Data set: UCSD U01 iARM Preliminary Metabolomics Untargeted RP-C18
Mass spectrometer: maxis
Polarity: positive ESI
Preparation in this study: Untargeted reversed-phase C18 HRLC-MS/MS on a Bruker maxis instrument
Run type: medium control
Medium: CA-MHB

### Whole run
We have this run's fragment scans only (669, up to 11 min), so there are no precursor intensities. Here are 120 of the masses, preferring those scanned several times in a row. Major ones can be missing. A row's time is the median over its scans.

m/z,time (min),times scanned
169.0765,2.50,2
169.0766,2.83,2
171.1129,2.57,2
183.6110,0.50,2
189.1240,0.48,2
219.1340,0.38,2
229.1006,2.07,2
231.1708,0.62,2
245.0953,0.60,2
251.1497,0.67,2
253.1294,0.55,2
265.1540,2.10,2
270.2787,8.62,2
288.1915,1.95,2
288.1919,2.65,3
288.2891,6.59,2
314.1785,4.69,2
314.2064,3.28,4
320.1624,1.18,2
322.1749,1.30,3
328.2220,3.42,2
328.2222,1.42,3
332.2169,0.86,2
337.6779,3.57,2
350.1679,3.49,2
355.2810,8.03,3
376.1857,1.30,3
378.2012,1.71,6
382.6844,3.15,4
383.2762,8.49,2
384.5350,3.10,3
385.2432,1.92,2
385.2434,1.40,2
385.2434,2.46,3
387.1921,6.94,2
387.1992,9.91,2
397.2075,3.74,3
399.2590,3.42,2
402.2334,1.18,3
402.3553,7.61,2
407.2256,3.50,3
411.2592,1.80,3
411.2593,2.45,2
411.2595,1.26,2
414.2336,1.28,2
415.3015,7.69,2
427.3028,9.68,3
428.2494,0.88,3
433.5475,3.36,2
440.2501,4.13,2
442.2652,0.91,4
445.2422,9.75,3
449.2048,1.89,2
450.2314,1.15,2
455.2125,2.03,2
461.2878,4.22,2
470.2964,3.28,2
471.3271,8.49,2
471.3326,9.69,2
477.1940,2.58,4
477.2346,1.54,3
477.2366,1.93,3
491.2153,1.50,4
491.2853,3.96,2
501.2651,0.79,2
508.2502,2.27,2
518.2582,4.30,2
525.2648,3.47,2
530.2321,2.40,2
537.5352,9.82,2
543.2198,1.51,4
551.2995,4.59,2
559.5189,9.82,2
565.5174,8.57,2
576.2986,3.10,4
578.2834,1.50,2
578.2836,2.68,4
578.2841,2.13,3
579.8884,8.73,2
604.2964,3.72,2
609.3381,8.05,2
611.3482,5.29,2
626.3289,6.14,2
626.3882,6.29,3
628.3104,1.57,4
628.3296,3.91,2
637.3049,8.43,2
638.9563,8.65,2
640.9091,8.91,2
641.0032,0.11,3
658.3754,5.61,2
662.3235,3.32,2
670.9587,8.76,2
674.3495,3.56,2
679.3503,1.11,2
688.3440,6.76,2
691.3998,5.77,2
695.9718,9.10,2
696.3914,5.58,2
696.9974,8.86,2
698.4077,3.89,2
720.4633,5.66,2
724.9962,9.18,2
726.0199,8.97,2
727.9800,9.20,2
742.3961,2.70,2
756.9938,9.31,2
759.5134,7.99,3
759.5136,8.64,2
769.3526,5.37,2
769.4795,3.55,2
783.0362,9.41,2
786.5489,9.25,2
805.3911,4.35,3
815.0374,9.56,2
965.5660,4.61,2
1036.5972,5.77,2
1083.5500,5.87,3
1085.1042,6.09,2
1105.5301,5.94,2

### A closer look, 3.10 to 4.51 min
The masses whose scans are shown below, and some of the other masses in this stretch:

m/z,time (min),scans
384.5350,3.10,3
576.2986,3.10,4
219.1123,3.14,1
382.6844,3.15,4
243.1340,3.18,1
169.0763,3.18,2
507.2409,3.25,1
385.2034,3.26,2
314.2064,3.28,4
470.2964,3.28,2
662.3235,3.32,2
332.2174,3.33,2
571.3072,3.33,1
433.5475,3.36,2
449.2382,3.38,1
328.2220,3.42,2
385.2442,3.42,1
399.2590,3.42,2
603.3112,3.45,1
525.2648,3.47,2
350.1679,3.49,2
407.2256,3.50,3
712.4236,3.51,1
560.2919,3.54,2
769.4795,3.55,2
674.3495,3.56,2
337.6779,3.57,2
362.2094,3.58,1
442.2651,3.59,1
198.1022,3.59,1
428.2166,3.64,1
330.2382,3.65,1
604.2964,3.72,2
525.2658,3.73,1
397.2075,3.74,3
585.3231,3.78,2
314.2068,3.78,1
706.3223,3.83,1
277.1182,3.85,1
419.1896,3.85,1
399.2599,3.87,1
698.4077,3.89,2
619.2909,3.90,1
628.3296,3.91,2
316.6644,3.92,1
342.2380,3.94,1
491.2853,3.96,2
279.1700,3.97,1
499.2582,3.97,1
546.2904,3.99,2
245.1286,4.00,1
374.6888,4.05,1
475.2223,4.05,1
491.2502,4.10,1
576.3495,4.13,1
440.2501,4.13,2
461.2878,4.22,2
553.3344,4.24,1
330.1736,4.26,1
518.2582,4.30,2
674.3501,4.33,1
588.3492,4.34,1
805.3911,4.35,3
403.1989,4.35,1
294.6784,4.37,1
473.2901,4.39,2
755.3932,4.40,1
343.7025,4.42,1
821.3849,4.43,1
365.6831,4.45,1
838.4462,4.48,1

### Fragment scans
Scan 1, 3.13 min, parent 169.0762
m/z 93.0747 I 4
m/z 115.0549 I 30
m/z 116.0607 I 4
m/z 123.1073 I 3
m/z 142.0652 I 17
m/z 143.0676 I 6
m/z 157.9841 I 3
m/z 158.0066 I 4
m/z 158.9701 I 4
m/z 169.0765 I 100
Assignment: Ion C11H9N2+, likely [M+H]+ of C11H8N2; structure open.
Peaks: 115.0549 C9H7+ (loss of C2H2N2) | 142.0652 C10H8N+ (loss of HCN) | 169.0765 precursor

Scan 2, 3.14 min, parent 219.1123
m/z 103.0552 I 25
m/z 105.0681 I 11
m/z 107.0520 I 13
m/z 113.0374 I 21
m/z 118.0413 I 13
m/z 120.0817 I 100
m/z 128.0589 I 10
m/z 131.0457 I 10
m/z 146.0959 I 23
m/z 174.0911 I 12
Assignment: Ion C12H15N2O2+, likely [M+H]+ of C12H14N2O2; structure open.
Peaks: 103.0552 C8H7+ (loss of C4H8N2O2) | 105.0681 C3H9N2O2+ (loss of C9H6) | 113.0374 C9H5+ (loss of C3H10N2O2) | 120.0817 C8H10N+ (loss of C4H5NO2) | 146.0959 C10H12N+ (loss of C2H3NO2) | 174.0911 C11H12NO+ (loss of CH3NO)

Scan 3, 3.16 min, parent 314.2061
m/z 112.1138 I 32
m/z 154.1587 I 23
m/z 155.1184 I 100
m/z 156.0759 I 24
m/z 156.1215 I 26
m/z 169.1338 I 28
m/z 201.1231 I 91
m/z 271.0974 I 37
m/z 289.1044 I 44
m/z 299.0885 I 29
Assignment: Ion formula probably C15H28N3O4+. This scan alone may not settle the call.

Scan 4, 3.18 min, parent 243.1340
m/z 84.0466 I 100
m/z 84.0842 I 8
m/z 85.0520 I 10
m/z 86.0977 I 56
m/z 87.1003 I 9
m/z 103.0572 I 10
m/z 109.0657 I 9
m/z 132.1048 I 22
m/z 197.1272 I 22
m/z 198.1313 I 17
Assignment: Ion formula probably C11H19N2O4+. Class: Carboxylic acids and derivatives.
Possible structures for C11H18N2O4 [M+H]+ (probability): Pyroglutamylleucine, CC(C)CC(NC(=O)C1CCC(=O)N1)C(=O)O 0.31 | PyroglutamylIsoleucine, CCC(C)C(NC(=O)C1CCC(=O)N1)C(=O)O 0.04 | none of these 0.65
Peaks: 84.0466 C4H6NO+ (loss of C7H13NO3) | 86.0977 C5H12N+ (loss of C6H7NO4) | 109.0657 C7H9O+ (loss of C4H10N2O3) | 197.1272 C10H17N2O2+ (loss of CH2O2)

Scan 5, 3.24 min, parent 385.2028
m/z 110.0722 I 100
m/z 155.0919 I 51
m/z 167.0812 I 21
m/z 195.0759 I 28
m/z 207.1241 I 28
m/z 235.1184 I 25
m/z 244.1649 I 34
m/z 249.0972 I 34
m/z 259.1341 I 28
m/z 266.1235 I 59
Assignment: No annotation.

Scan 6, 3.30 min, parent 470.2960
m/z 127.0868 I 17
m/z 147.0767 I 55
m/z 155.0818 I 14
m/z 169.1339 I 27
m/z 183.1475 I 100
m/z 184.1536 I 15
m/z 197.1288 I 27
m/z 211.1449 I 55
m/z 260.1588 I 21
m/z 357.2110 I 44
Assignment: Ion C22H40N5O6+, likely [M+H]+ of C22H39N5O6; structure open.
Peaks: 127.0868 C6H11N2O+ | 147.0767 C5H11N2O3+ | 155.0818 C7H11N2O2+ | 169.1339 C9H17N2O+ | 197.1288 C10H17N2O2+ | 211.1449 C11H19N2O2+ | 260.1588 C11H22N3O4+ | 357.2110 C16H29N4O5+ (loss of C6H11NO)

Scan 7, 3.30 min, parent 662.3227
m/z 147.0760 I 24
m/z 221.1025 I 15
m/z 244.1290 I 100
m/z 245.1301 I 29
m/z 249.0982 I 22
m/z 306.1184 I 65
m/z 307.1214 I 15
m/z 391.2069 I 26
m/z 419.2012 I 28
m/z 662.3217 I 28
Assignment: Ion C29H44N9O9+, likely [M+H]+ of C29H43N9O9; structure open. Class: Polypeptides.
Possible structures for C29H43N9O9 [M+H]+ (probability): CC(C)CC(NC(=O)CNC(=O)C(Cc1cnc[nH]1)NC(=O)C1CCC(=O)N1)C(=O)N1CCCC1C(=O)NC(CCC(N)=O)C(=O)O (in silico) 0.12 | CCC(C)C(NC(=O)CNC(=O)C(Cc1cnc[nH]1)NC(=O)C1CCC(=O)N1)C(=O)N1CCCC1C(=O)NC(CCC(N)=O)C(=O)O (in silico) 0.09 | none of these 0.79

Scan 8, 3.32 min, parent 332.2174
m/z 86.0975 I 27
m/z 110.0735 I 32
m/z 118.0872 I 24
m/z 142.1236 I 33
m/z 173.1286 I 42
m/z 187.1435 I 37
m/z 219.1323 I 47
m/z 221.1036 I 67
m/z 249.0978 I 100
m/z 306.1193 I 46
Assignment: Ion C15H30N3O5+, likely [M+H]+ of C15H29N3O5; structure open.
Peaks: 86.0975 C5H12N+ | 118.0872 C5H12NO2+ | 142.1236 C8H16NO+ (loss of C7H14N2O4) | 173.1286 C8H17N2O2+ (loss of C7H13NO3) | 187.1435 C9H19N2O2+ (loss of C6H11NO3) | 219.1323 C9H19N2O4+ (loss of C6H11NO)

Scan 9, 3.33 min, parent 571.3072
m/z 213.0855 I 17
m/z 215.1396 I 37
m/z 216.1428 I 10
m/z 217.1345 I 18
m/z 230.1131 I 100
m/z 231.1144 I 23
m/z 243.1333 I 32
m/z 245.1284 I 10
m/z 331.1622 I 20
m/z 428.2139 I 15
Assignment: [M+H]+ of C25H42N6O9; a weak lead is CCC(C)C(NC(=O)C(N)CCC(=O)O)C(=O)NC(C(=O)N1CCCC1C(=O)NC(CC(N)=O)C(=O)O)C(C)C or something close to it.
Possible structures for C25H42N6O9 [M+H]+ (probability): CCC(C)C(NC(=O)C(N)CCC(=O)O)C(=O)NC(C(=O)N1CCCC1C(=O)NC(CC(N)=O)C(=O)O)C(C)C 0.13 | none of these 0.87
Peaks: 215.1396 C10H19N2O3+ | 217.1345 C13H17N2O+ | 230.1131 C9H16N3O4+ | 245.1284 C14H17N2O2+ | 428.2139 C18H30N5O7+ (loss of C7H13NO2)

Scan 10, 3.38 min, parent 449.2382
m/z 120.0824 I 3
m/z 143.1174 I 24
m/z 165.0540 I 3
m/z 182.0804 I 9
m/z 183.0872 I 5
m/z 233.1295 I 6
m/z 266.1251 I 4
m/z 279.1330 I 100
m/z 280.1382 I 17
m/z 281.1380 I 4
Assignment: Ion C22H33N4O6+, likely [M+H]+ of C22H32N4O6; structure open. Class: Polypeptides.
Possible structures for C22H32N4O6 [M+H]+ (probability): CCC(C)C(NC(=O)CN)C(=O)N1CCCC1C(=O)NC(Cc1ccc(O)cc1)C(=O)O (in silico) 0.17 | CC(N)C(=O)NC(C(=O)N1CCCC1C(=O)NC(Cc1ccc(O)cc1)C(=O)O)C(C)C (in silico) 0.03 | CC(C)CC(NC(=O)CN)C(=O)N1CCCC1C(=O)NC(Cc1ccc(O)cc1)C(=O)O (in silico) 0.03 | none of these 0.77
Peaks: 143.1174 C7H15N2O+ | 233.1295 C13H17N2O2+

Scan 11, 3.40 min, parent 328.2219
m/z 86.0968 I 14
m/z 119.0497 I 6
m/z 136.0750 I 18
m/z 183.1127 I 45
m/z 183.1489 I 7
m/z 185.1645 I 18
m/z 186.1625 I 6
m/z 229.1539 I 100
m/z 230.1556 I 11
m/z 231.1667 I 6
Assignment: Ion C16H30N3O4+, likely [M+H]+ of C16H29N3O4; structure open.
Possible structures for C16H29N3O4 [M+H]+ (probability): CCC(C)C(NC(=O)C1CCCN1C(=O)C(N)C(C)C)C(=O)O 0.21 | Diprotin B, CC(C)CC(NC(=O)C1CCCN1C(=O)C(N)C(C)C)C(=O)O 0.17 | CC(C)C(N)C(=O)N1CCC(C(=O)NC(C(=O)O)C(C)C)CC1 0.03 | none of these 0.59
Peaks: 86.0968 C5H12N+ | 119.0497 C8H7O+ | 136.0750 C8H10NO+ (loss of C8H20N2O3) | 183.1127 C9H15N2O2+ (loss of C7H15NO2) | 183.1489 C10H19N2O+ (loss of C6H11NO3) | 185.1645 C10H21N2O+ (loss of C6H9NO3) | 229.1539 C11H21N2O3+ (loss of C5H9NO)

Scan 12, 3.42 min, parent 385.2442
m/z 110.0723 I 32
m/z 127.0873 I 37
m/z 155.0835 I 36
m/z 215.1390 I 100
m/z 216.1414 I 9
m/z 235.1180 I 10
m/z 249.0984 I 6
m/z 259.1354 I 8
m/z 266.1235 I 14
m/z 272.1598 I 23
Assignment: Ion C18H33N4O5+, likely [M+H]+ of C18H32N4O5; structure open. Class: Polypeptides.
Possible structures for C18H32N4O5 [M+H]+ (probability): CC(C)CC(N)C(=O)NCC(=O)N1CCCC1C(=O)NC(C(=O)O)C(C)C (in silico) 0.08 | CCC(C)C(N)C(=O)NCC(=O)N1CCCC1C(=O)NC(C(=O)O)C(C)C (in silico) 0.05 | none of these 0.87
Peaks: 110.0723 C5H8N3+ | 127.0873 C6H11N2O+ | 155.0835 C7H11N2O2+ | 215.1390 C10H19N2O3+ (loss of C8H14N2O2) | 259.1354 C16H19O3+ | 272.1598 C12H22N3O4+ (loss of C6H11NO)

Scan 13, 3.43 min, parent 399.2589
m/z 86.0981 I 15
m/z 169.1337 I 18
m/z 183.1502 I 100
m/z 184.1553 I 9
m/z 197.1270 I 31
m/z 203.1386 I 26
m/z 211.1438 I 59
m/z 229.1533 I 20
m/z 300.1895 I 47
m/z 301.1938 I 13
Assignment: Ion C19H35N4O5+, likely [M+H]+ of C19H34N4O5; structure open. Class: Polypeptides.
Possible structures for C19H34N4O5 [M+H]+ (probability): CCC(C)C(NC(=O)C1CCCN1C(=O)C(N)C(C)C)C(=O)NC(C)C(=O)O (in silico) 0.06 | CC(C)CC(NC(=O)C1CCCN1C(=O)C(N)C(C)C)C(=O)NC(C)C(=O)O (in silico) 0.06 | none of these 0.88
Peaks: 86.0981 C5H12N+ | 169.1337 C9H17N2O+ | 183.1502 C10H19N2O+ | 203.1386 C9H19N2O3+ (loss of C10H16N2O2) | 211.1438 C11H19N2O2+ (loss of C8H16N2O3) | 229.1533 C11H21N2O3+ (loss of C8H14N2O2) | 300.1895 C14H26N3O4+ (loss of C5H9NO)

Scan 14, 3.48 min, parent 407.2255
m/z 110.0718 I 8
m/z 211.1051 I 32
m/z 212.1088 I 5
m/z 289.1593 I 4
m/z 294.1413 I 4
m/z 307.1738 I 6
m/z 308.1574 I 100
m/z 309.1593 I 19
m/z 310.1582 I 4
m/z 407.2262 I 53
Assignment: Appears at about the same time as scan 12, and the two masses fit one molecule, C18H32N4O5, as [M+H]+ there and [M+Na]+ here. The ion is then C18H32N4NaO5+.
Possible structures for C18H32N4O5 [M+Na]+ (probability): CCC(C)C(N)C(=O)NCC(=O)N1CCCC1C(=O)NC(C(=O)O)C(C)C (in silico) 0.09 | CC(C)CC(N)C(=O)NCC(=O)N1CCCC1C(=O)NC(C(=O)O)C(C)C (in silico) 0.07 | none of these 0.84
Peaks: 110.0718 C5H8N3+ | 307.1738 C13H24N4NaO3+ (loss of C5H8O2) | 308.1574 C13H23N3NaO4+ (loss of C5H9NO) | 407.2262 precursor

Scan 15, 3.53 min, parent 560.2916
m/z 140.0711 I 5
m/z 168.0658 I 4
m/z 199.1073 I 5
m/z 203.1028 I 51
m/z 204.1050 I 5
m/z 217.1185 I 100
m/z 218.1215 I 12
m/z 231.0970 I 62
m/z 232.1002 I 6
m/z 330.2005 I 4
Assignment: Ion C24H42N5O10+, likely [M+H]+ of C24H41N5O10; structure open. Class: Polypeptides.
Possible structures for C24H41N5O10 [M+H]+ (probability): CCC(C)C(NC(=O)C(CCC(=O)O)NC(=O)C(N)C(C)O)C(=O)N1CCCC1C(=O)NC(C(=O)O)C(C)O (in silico) 0.12 | CC(C)CC(NC(=O)C(CCC(=O)O)NC(=O)C(N)C(C)O)C(=O)N1CCCC1C(=O)NC(C(=O)O)C(C)O (in silico) 0.07 | none of these 0.81
Peaks: 140.0711 C7H10NO2+ | 168.0658 C8H10NO3+ | 199.1073 C9H15N2O3+ | 203.1028 C8H15N2O4+ | 217.1185 C9H17N2O4+

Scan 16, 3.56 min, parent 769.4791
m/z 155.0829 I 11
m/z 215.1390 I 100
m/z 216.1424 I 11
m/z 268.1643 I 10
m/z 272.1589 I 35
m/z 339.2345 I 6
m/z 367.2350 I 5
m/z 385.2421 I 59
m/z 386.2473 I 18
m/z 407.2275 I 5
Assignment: Ion formula C36H65N8O10+; adduct and structure open. Class: Polypeptides.
Peaks: 155.0829 C7H11N2O2+

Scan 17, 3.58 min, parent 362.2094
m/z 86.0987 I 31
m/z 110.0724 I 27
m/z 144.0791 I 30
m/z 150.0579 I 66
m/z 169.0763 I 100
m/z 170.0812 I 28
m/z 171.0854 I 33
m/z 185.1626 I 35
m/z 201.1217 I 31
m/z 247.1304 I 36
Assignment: Ion formula probably C19H28N3O4+. The call may need more than this one scan.
Possible structures for C19H27N3O4 [M+H]+ (probability): Phe-Pro-Val, CC(C)C(NC(=O)C1CCCN1C(=O)C(N)Cc1ccccc1)C(=O)O 0.32 | none of these 0.68
Peaks: 110.0724 C5H8N3+ | 169.0763 C11H9N2+ (loss of C8H19NO4)

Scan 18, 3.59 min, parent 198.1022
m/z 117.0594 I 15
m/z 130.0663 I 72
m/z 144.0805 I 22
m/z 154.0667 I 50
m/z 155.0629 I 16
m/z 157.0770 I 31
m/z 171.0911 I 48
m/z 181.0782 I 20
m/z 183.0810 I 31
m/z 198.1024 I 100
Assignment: Ion formula probably C12H12N3+.
Peaks: 130.0663 C9H8N+ (loss of C3H4N2) | 144.0805 C10H10N+ (loss of C2H2N2) | 154.0667 C11H8N+ (loss of CH4N2) | 157.0770 C10H9N2+ (loss of C2H3N) | 171.0911 C11H11N2+ (loss of HCN) | 181.0782 C12H9N2+ (loss of NH3) | 198.1024 precursor

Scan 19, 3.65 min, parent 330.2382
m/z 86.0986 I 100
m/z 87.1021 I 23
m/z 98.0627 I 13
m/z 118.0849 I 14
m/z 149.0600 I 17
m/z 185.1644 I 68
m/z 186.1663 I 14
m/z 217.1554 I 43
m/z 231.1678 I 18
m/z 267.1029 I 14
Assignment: Ion C16H32N3O4+, likely [M+H]+ of C16H31N3O4; structure open. Much of the strong signal is not assigned to this ion.

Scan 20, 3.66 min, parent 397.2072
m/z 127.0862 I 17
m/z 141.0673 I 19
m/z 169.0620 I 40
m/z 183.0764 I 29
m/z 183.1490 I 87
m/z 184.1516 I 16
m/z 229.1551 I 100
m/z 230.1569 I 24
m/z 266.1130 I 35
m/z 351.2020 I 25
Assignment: Ion C18H29N4O6+, likely [M+H]+ of C18H28N4O6; structure open.
Possible structures for C18H28N4O6 [M+H]+ (probability): CCC(C)C(NC(=O)C1CCCN1C(=O)CNC(=O)C1CCC(=O)N1)C(=O)O (in silico) 0.12 | CC(C)CC(NC(=O)C1CCCN1C(=O)CNC(=O)C1CCC(=O)N1)C(=O)O (in silico) 0.06 | none of these 0.82
Peaks: 127.0862 C6H11N2O+ | 141.0673 C6H9N2O2+ | 169.0620 C7H9N2O3+ | 183.0764 C8H11N2O3+ | 183.1490 C10H19N2O+ | 229.1551 C11H21N2O3+ (loss of C7H8N2O3) | 266.1130 C12H16N3O4+ (loss of C6H13NO2) | 351.2020 C17H27N4O4+ (loss of CH2O2)

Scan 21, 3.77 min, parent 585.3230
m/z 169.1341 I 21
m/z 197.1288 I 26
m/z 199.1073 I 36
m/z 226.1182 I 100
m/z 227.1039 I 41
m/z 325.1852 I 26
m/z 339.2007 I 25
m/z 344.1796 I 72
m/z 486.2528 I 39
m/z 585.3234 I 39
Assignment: Ion C26H45N6O9+, likely [M+H]+ of C26H44N6O9; structure open.
Peaks: 169.1341 C9H17N2O+ | 197.1288 C10H17N2O2+ | 199.1073 C9H15N2O3+ | 226.1182 C10H16N3O3+ | 486.2528 C21H36N5O8+ (loss of C5H9NO) | 585.3234 precursor

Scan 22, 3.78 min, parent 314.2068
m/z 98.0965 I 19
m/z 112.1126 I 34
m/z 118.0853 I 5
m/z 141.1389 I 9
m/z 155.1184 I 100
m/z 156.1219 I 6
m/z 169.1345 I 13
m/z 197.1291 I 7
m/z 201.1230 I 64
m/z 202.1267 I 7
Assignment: Ion C15H28N3O4+, likely [M+H]+ of C15H27N3O4; structure open. Class: Carboxylic acids and derivatives.
Peaks: 98.0965 C6H12N+ | 112.1126 C7H14N+ | 118.0853 C5H12NO2+ (loss of C10H16N2O2) | 141.1389 C8H17N2+ (loss of C7H11NO4) | 155.1184 C8H15N2O+ (loss of C7H13NO3) | 169.1345 C9H17N2O+ (loss of C6H11NO3) | 197.1291 C10H17N2O2+ (loss of C5H11NO2) | 201.1230 C9H17N2O3+ (loss of C6H11NO)

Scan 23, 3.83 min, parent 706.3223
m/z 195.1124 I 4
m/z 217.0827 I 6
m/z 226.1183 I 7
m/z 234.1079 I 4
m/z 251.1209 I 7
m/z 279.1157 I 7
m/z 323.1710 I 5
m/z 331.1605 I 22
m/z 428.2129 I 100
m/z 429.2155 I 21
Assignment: Ion C32H48N7O9S+, likely [M+H]+ of C32H47N7O9S; structure open.
Possible structures for C32H47N7O9S [M+H]+ (probability): CSCCC(N)C(=O)NC(Cc1ccccc1)C(=O)N1CCCC1C(=O)N1CCCC1C(=O)NC(CCC(N)=O)C(=O)NC(CO)C(=O)O (in silico) 0.21 | none of these 0.79
Peaks: 226.1183 C10H16N3O3+

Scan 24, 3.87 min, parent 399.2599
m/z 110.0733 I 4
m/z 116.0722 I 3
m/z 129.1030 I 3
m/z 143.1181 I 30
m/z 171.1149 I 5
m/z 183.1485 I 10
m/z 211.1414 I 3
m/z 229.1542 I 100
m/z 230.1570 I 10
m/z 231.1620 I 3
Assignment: Ion C19H35N4O5+, likely [M+H]+ of C19H34N4O5; structure open.
Peaks: 143.1181 C7H15N2O+ | 171.1149 C8H15N2O2+ | 183.1485 C10H19N2O+ | 229.1542 C11H21N2O3+ (loss of C8H14N2O2)

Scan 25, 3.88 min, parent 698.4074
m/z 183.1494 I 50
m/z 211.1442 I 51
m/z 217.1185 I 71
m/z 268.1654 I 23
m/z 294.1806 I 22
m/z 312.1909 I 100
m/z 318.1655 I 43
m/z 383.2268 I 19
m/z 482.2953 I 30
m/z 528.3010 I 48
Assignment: Ion C32H56N7O10+, likely [M+H]+ of C32H55N7O10; structure open.
Peaks: 183.1494 C10H19N2O+ | 211.1442 C11H19N2O2+

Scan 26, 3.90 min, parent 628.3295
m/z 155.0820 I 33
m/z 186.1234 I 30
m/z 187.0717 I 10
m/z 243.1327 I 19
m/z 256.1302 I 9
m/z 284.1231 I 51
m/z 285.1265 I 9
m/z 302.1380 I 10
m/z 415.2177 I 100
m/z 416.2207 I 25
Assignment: Ion C27H46N7O10+, likely [M+H]+ of C27H45N7O10; structure open.
Possible structures for C27H45N7O10 [M+H]+ (probability): CCC(C)C(NC(=O)C(CCC(=O)O)NC(=O)CNC(=O)C1CCCN1C(=O)C(NC(=O)C(N)CC(N)=O)C(C)C)C(=O)O (in silico) 0.08 | CC(C)CC(NC(=O)C(CCC(=O)O)NC(=O)CNC(=O)C1CCCN1C(=O)C(NC(=O)C(N)CC(N)=O)C(C)C)C(=O)O (in silico) 0.03 | none of these 0.89
Peaks: 155.0820 C7H11N2O2+ | 186.1234 C8H16N3O2+

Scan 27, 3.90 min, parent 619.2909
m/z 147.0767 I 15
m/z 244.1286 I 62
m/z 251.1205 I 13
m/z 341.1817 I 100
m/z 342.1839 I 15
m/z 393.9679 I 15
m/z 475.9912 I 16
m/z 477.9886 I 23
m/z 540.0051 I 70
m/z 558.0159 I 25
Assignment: Ion C29H43N6O7S+, likely [M+H]+ of C29H42N6O7S; structure open.
Possible structures for C29H42N6O7S [M+H]+ (probability): CSCCC(N)C(=O)NC(Cc1ccccc1)C(=O)N1CCCC1C(=O)N1CCCC1C(=O)NC(CCC(N)=O)C(=O)O (in silico) 0.19 | none of these 0.81
Peaks: 147.0767 C5H11N2O3+

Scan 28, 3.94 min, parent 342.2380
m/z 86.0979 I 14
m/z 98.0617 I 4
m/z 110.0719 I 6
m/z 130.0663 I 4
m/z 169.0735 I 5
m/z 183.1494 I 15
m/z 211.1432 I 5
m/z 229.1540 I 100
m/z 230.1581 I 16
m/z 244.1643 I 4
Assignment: diprotin A, CCC(C)C(N)C(=O)N1CCCC1C(=O)NC(C(=O)O)C(C)CC or a close isomer (C17H31N3O4, [M+H]+). Class: Carboxylic acids and derivatives.
Possible structures for C17H31N3O4 [M+H]+ (probability): diprotin A, CCC(C)C(N)C(=O)N1CCCC1C(=O)NC(C(=O)O)C(C)CC 0.19 | Leu-Pro-Ile, CCC(C)C(NC(=O)C1CCCN1C(=O)C(N)CC(C)C)C(=O)O 0.07 | Ile-Pro-Leu, CCC(C)C(N)C(=O)N1CCCC1C(=O)NC(CC(C)C)C(=O)O 0.06 | Leu-Pro-Leu, CC(C)CC(N)C(=O)N1CCCC1C(=O)NC(CC(C)C)C(=O)O 0.05 | none of these 0.63
Peaks: 86.0979 C5H12N+ | 98.0617 C5H8NO+ | 110.0719 C5H8N3+ | 130.0663 C9H8N+ | 183.1494 C10H19N2O+ (loss of C7H13NO3) | 211.1432 C11H19N2O2+ (loss of C6H13NO2) | 229.1540 C11H21N2O3+ (loss of C6H11NO) | 244.1643 C11H22N3O3+ (loss of C6H10O)

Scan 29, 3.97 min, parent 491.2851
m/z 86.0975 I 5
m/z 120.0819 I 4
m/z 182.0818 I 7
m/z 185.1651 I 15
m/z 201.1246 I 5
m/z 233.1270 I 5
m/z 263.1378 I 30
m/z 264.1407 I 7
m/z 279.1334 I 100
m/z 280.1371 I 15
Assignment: Ion formula probably C25H39N4O6+.
Peaks: 86.0975 C5H12N+ | 120.0819 C8H10N+ | 182.0818 C9H12NO3+ | 185.1651 C10H21N2O+ | 201.1246 C9H17N2O3+

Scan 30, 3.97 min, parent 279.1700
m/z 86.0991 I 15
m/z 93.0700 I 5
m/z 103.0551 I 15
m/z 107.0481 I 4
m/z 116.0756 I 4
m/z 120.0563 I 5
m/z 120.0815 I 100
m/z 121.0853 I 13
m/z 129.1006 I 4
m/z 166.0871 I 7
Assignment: [M+H]+ of C15H22N2O3; a weak lead is 2-[[(2S)-2-amino-3-phenylpropanoyl]amino]hexanoic acid, CCCCC(NC(=O)C(N)Cc1ccccc1)C(=O)O or something close to it. Class: Carboxylic acids and derivatives.
Peaks: 93.0700 C7H9+ (loss of C8H14N2O3) | 103.0551 C8H7+ (loss of C7H16N2O3) | 120.0815 C8H10N+ (loss of C7H13NO3) | 166.0871 C9H12NO2+ (loss of C6H11NO)

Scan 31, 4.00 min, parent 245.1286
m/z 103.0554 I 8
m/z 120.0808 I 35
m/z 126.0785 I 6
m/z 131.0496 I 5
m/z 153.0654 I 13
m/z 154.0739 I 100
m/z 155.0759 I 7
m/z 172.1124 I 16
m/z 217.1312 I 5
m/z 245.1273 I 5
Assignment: Ion formula C14H17N2O2+; adduct and structure open. Class: Carboxylic acids and derivatives.
Peaks: 103.0554 C8H7+ (loss of C6H10N2O2) | 120.0808 C8H10N+ (loss of C6H7NO2) | 131.0496 C9H7O+ (loss of C5H10N2O) | 153.0654 C7H9N2O2+ (loss of C7H8) | 172.1124 C12H14N+ (loss of C2H3NO2) | 245.1273 precursor

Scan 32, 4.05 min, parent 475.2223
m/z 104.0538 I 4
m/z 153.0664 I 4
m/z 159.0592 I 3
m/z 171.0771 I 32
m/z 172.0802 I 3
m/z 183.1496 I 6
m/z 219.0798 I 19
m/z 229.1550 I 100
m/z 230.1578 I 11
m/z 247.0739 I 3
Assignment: Ion formula C20H35N4O7S+; adduct and structure open.
Peaks: 104.0538 C4H10NS+ | 153.0664 C7H9N2O2+ | 171.0771 C7H11N2O3+ | 183.1496 C10H19N2O+ | 229.1550 C11H21N2O3+

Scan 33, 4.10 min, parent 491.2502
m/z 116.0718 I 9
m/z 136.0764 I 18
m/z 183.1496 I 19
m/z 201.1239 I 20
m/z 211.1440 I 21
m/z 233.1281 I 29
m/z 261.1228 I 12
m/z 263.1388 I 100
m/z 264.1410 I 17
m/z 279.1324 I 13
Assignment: Ion C24H35N4O7+, likely [M+H]+ of C24H34N4O7; structure open. Class: Carboxylic acids and derivatives.
Possible structures for C24H34N4O7 [M+H]+ (probability): CCC(C)C(NC(=O)C(N)CC(=O)O)C(=O)N1CCCC1C(=O)NC(Cc1ccccc1)C(=O)O 0.14 | CC(C)C(NC(=O)C(N)CCC(=O)O)C(=O)N1CCCC1C(=O)NC(Cc1ccccc1)C(=O)O (in silico) 0.12 | none of these 0.74
Peaks: 116.0718 C5H10NO2+ | 136.0764 C8H10NO+ | 183.1496 C10H19N2O+ | 201.1239 C9H17N2O3+ | 211.1440 C11H19N2O2+ | 233.1281 C13H17N2O2+

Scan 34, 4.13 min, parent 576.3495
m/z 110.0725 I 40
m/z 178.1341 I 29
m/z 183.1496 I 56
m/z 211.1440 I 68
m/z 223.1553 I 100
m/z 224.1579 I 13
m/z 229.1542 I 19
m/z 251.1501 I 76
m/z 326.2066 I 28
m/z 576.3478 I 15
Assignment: Ion C28H46N7O6+, likely [M+H]+ of C28H45N7O6; structure open.
Peaks: 110.0725 C5H8N3+ | 178.1341 C10H16N3+ | 183.1496 C10H19N2O+ | 211.1440 C11H19N2O2+ | 229.1542 C11H21N2O3+ | 576.3478 precursor

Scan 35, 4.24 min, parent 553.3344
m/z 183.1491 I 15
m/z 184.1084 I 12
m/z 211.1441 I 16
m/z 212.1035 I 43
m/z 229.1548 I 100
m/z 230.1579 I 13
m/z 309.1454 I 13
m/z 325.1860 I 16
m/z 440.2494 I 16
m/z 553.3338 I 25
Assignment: Ion C26H45N6O7+, likely [M+H]+ of C26H44N6O7; structure open.
Peaks: 183.1491 C10H19N2O+ | 184.1084 C8H14N3O2+ | 211.1441 C11H19N2O2+ | 212.1035 C9H14N3O3+ | 229.1548 C11H21N2O3+ | 309.1454 C15H21N2O5+ | 440.2494 C20H34N5O6+ (loss of C6H11NO) | 553.3338 precursor

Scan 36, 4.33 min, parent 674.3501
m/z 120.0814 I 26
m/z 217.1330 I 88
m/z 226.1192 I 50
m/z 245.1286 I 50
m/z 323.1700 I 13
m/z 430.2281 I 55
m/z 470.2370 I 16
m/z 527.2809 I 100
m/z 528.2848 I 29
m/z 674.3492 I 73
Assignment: Likely CC(C)C(NC(=O)C(CO)NC(=O)C(CCC(N)=O)NC(=O)C1CCCN1C(=O)C1CCCN1C(=O)C(N)Cc1ccccc1)C(=O)O or a close isomer (C32H47N7O9, [M+H]+). Class: Polypeptides.
Peaks: 120.0814 C8H10N+ | 226.1192 C10H16N3O3+ | 245.1286 C14H17N2O2+ | 674.3492 precursor

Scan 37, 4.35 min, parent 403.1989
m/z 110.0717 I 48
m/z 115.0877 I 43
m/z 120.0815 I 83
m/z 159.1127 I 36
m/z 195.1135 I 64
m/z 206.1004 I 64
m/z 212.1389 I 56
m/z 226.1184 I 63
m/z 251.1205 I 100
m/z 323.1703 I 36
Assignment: Small ions: 115.0877 C5H11N2O+.

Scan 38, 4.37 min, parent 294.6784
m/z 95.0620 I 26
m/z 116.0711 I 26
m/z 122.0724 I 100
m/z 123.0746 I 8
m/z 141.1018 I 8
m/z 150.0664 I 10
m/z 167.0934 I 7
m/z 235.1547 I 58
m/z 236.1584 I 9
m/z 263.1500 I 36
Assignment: Unassigned.

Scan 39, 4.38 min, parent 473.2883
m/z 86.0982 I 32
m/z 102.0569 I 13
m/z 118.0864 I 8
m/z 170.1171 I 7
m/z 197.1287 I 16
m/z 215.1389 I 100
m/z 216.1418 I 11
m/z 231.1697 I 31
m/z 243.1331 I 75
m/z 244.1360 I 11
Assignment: Small ions: 118.0864 C5H12NO2+, 102.0569 C4H8NO2+, 86.0982 C5H12N+.

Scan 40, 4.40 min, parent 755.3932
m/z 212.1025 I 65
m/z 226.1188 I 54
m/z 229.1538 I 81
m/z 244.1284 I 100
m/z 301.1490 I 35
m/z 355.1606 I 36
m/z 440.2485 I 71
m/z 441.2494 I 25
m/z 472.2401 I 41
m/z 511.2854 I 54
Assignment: Ion C33H55N8O12+, likely [M+H]+ of C33H54N8O12; structure open. This scan alone may not settle the call.
Peaks: 212.1025 C9H14N3O3+ | 226.1188 C10H16N3O3+

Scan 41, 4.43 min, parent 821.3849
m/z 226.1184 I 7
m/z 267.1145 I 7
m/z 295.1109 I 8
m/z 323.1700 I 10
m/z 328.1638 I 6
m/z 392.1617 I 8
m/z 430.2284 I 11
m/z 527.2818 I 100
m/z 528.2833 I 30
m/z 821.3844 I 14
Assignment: Ion C37H57N8O11S+, likely [M+H]+ of C37H56N8O11S; structure open.
Possible structures for C37H56N8O11S [M+H]+ (probability): CC(C)C(NC(=O)C(CO)NC(=O)C(CCC(N)=O)NC(=O)C1CCCN1C(=O)C1CCCN1C(=O)C(Cc1ccccc1)NC(=O)C(N)CCS(C)=O)C(=O)O (in silico) 0.14 | none of these 0.86
Peaks: 226.1184 C10H16N3O3+ | 821.3844 precursor

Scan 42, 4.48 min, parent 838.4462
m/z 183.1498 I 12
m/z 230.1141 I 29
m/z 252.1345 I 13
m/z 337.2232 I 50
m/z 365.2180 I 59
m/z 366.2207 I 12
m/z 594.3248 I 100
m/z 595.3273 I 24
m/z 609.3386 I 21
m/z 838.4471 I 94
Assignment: [M+H]+ of C41H59N9O10; a weak lead is CCC(C)C(NC(=O)C1CCCN1C(=O)CNC(=O)C1CCCN1C(=O)C(Cc1ccccc1)NC(=O)C1CCCN1)C(=O)N1CCCC1C(=O)NC(CC(N)=O)C(=O)O or something close to it. Class: Peptidomimetics.
Peaks: 183.1498 C10H19N2O+ | 838.4471 precursor

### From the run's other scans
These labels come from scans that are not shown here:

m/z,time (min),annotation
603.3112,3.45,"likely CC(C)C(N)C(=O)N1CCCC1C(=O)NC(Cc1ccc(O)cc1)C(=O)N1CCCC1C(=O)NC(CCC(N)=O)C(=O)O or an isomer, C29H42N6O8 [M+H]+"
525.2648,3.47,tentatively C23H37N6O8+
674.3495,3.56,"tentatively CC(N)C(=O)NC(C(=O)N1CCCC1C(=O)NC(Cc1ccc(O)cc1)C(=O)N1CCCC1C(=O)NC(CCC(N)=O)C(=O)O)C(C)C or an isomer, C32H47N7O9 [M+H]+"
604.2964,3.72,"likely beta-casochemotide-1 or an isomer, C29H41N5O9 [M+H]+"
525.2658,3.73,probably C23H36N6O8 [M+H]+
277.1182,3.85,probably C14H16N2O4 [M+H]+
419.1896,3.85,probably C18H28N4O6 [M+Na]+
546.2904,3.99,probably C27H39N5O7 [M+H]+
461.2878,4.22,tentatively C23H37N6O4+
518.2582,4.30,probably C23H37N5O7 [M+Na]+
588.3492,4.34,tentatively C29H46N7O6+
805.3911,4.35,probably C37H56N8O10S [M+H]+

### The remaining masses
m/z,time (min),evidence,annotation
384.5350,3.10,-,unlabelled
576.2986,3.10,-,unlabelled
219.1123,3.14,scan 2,probably C12H14N2O2 [M+H]+
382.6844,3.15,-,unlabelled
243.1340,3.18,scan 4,tentatively C11H19N2O4+
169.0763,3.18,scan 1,probably C11H8N2 [M+H]+
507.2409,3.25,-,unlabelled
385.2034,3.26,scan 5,unlabelled
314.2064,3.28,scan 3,tentatively C15H28N3O4+
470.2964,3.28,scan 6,probably C22H39N5O6 [M+H]+
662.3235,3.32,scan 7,probably C29H43N9O9 [M+H]+
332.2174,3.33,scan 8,probably C15H29N3O5 [M+H]+
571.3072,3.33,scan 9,"tentatively CCC(C)C(NC(=O)C(N)CCC(=O)O)C(=O)NC(C(=O)N1CCCC1C(=O)NC(CC(N)=O)C(=O)O)C(C)C or an isomer, C25H42N6O9 [M+H]+"
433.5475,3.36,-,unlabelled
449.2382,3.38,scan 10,probably C22H32N4O6 [M+H]+
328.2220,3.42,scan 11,probably C16H29N3O4 [M+H]+
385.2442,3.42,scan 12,probably C18H32N4O5 [M+H]+
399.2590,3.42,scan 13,probably C19H34N4O5 [M+H]+
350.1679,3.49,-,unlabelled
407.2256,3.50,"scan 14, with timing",probably [M+Na]+ of the molecule that gives 385.2442 (C18H32N4O5)
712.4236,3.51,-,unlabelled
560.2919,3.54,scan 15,probably C24H41N5O10 [M+H]+
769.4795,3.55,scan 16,C36H65N8O10+
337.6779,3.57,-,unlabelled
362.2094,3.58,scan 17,tentatively C19H28N3O4+
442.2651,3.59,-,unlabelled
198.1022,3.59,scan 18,tentatively C12H12N3+
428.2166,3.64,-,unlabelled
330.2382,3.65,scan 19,probably C16H31N3O4 [M+H]+ (the spectrum may be mixed)
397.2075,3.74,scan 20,probably C18H28N4O6 [M+H]+
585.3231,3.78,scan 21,probably C26H44N6O9 [M+H]+
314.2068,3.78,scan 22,probably C15H27N3O4 [M+H]+
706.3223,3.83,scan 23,probably C32H47N7O9S [M+H]+
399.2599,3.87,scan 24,probably C19H34N4O5 [M+H]+
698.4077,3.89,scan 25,probably C32H55N7O10 [M+H]+
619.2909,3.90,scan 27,probably C29H42N6O7S [M+H]+
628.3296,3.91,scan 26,probably C27H45N7O10 [M+H]+
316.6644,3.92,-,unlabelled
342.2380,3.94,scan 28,"diprotin A or an isomer, C17H31N3O4 [M+H]+"
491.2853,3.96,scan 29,tentatively C25H39N4O6+
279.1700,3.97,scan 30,"tentatively 2-[[(2S)-2-amino-3-phenylpropanoyl]amino]hexanoic acid or an isomer, C15H22N2O3 [M+H]+"
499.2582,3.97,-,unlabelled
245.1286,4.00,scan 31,C14H17N2O2+
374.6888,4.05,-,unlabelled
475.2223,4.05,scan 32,C20H35N4O7S+
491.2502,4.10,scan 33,probably C24H34N4O7 [M+H]+
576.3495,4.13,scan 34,probably C28H45N7O6 [M+H]+
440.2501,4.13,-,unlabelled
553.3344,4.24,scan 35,probably C26H44N6O7 [M+H]+
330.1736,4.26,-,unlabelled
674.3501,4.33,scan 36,"likely CC(C)C(NC(=O)C(CO)NC(=O)C(CCC(N)=O)NC(=O)C1CCCN1C(=O)C1CCCN1C(=O)C(N)Cc1ccccc1)C(=O)O or an isomer, C32H47N7O9 [M+H]+"
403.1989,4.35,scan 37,unlabelled
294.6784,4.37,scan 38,unlabelled
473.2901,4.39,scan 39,unlabelled
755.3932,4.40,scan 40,probably C33H54N8O12 [M+H]+
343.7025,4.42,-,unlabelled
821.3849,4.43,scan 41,probably C37H56N8O11S [M+H]+
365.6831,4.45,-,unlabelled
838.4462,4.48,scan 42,"tentatively CCC(C)C(NC(=O)C1CCCN1C(=O)CNC(=O)C1CCCN1C(=O)C(Cc1ccccc1)NC(=O)C1CCCN1)C(=O)N1CCCC1C(=O)NC(CC(N)=O)C(=O)O or an isomer, C41H59N9O10 [M+H]+"

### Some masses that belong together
- At 3.42 min, 2 masses probably come from one molecule, C18H32N4O5: 385.2442 [M+H]+ and 407.2256 [M+Na]+.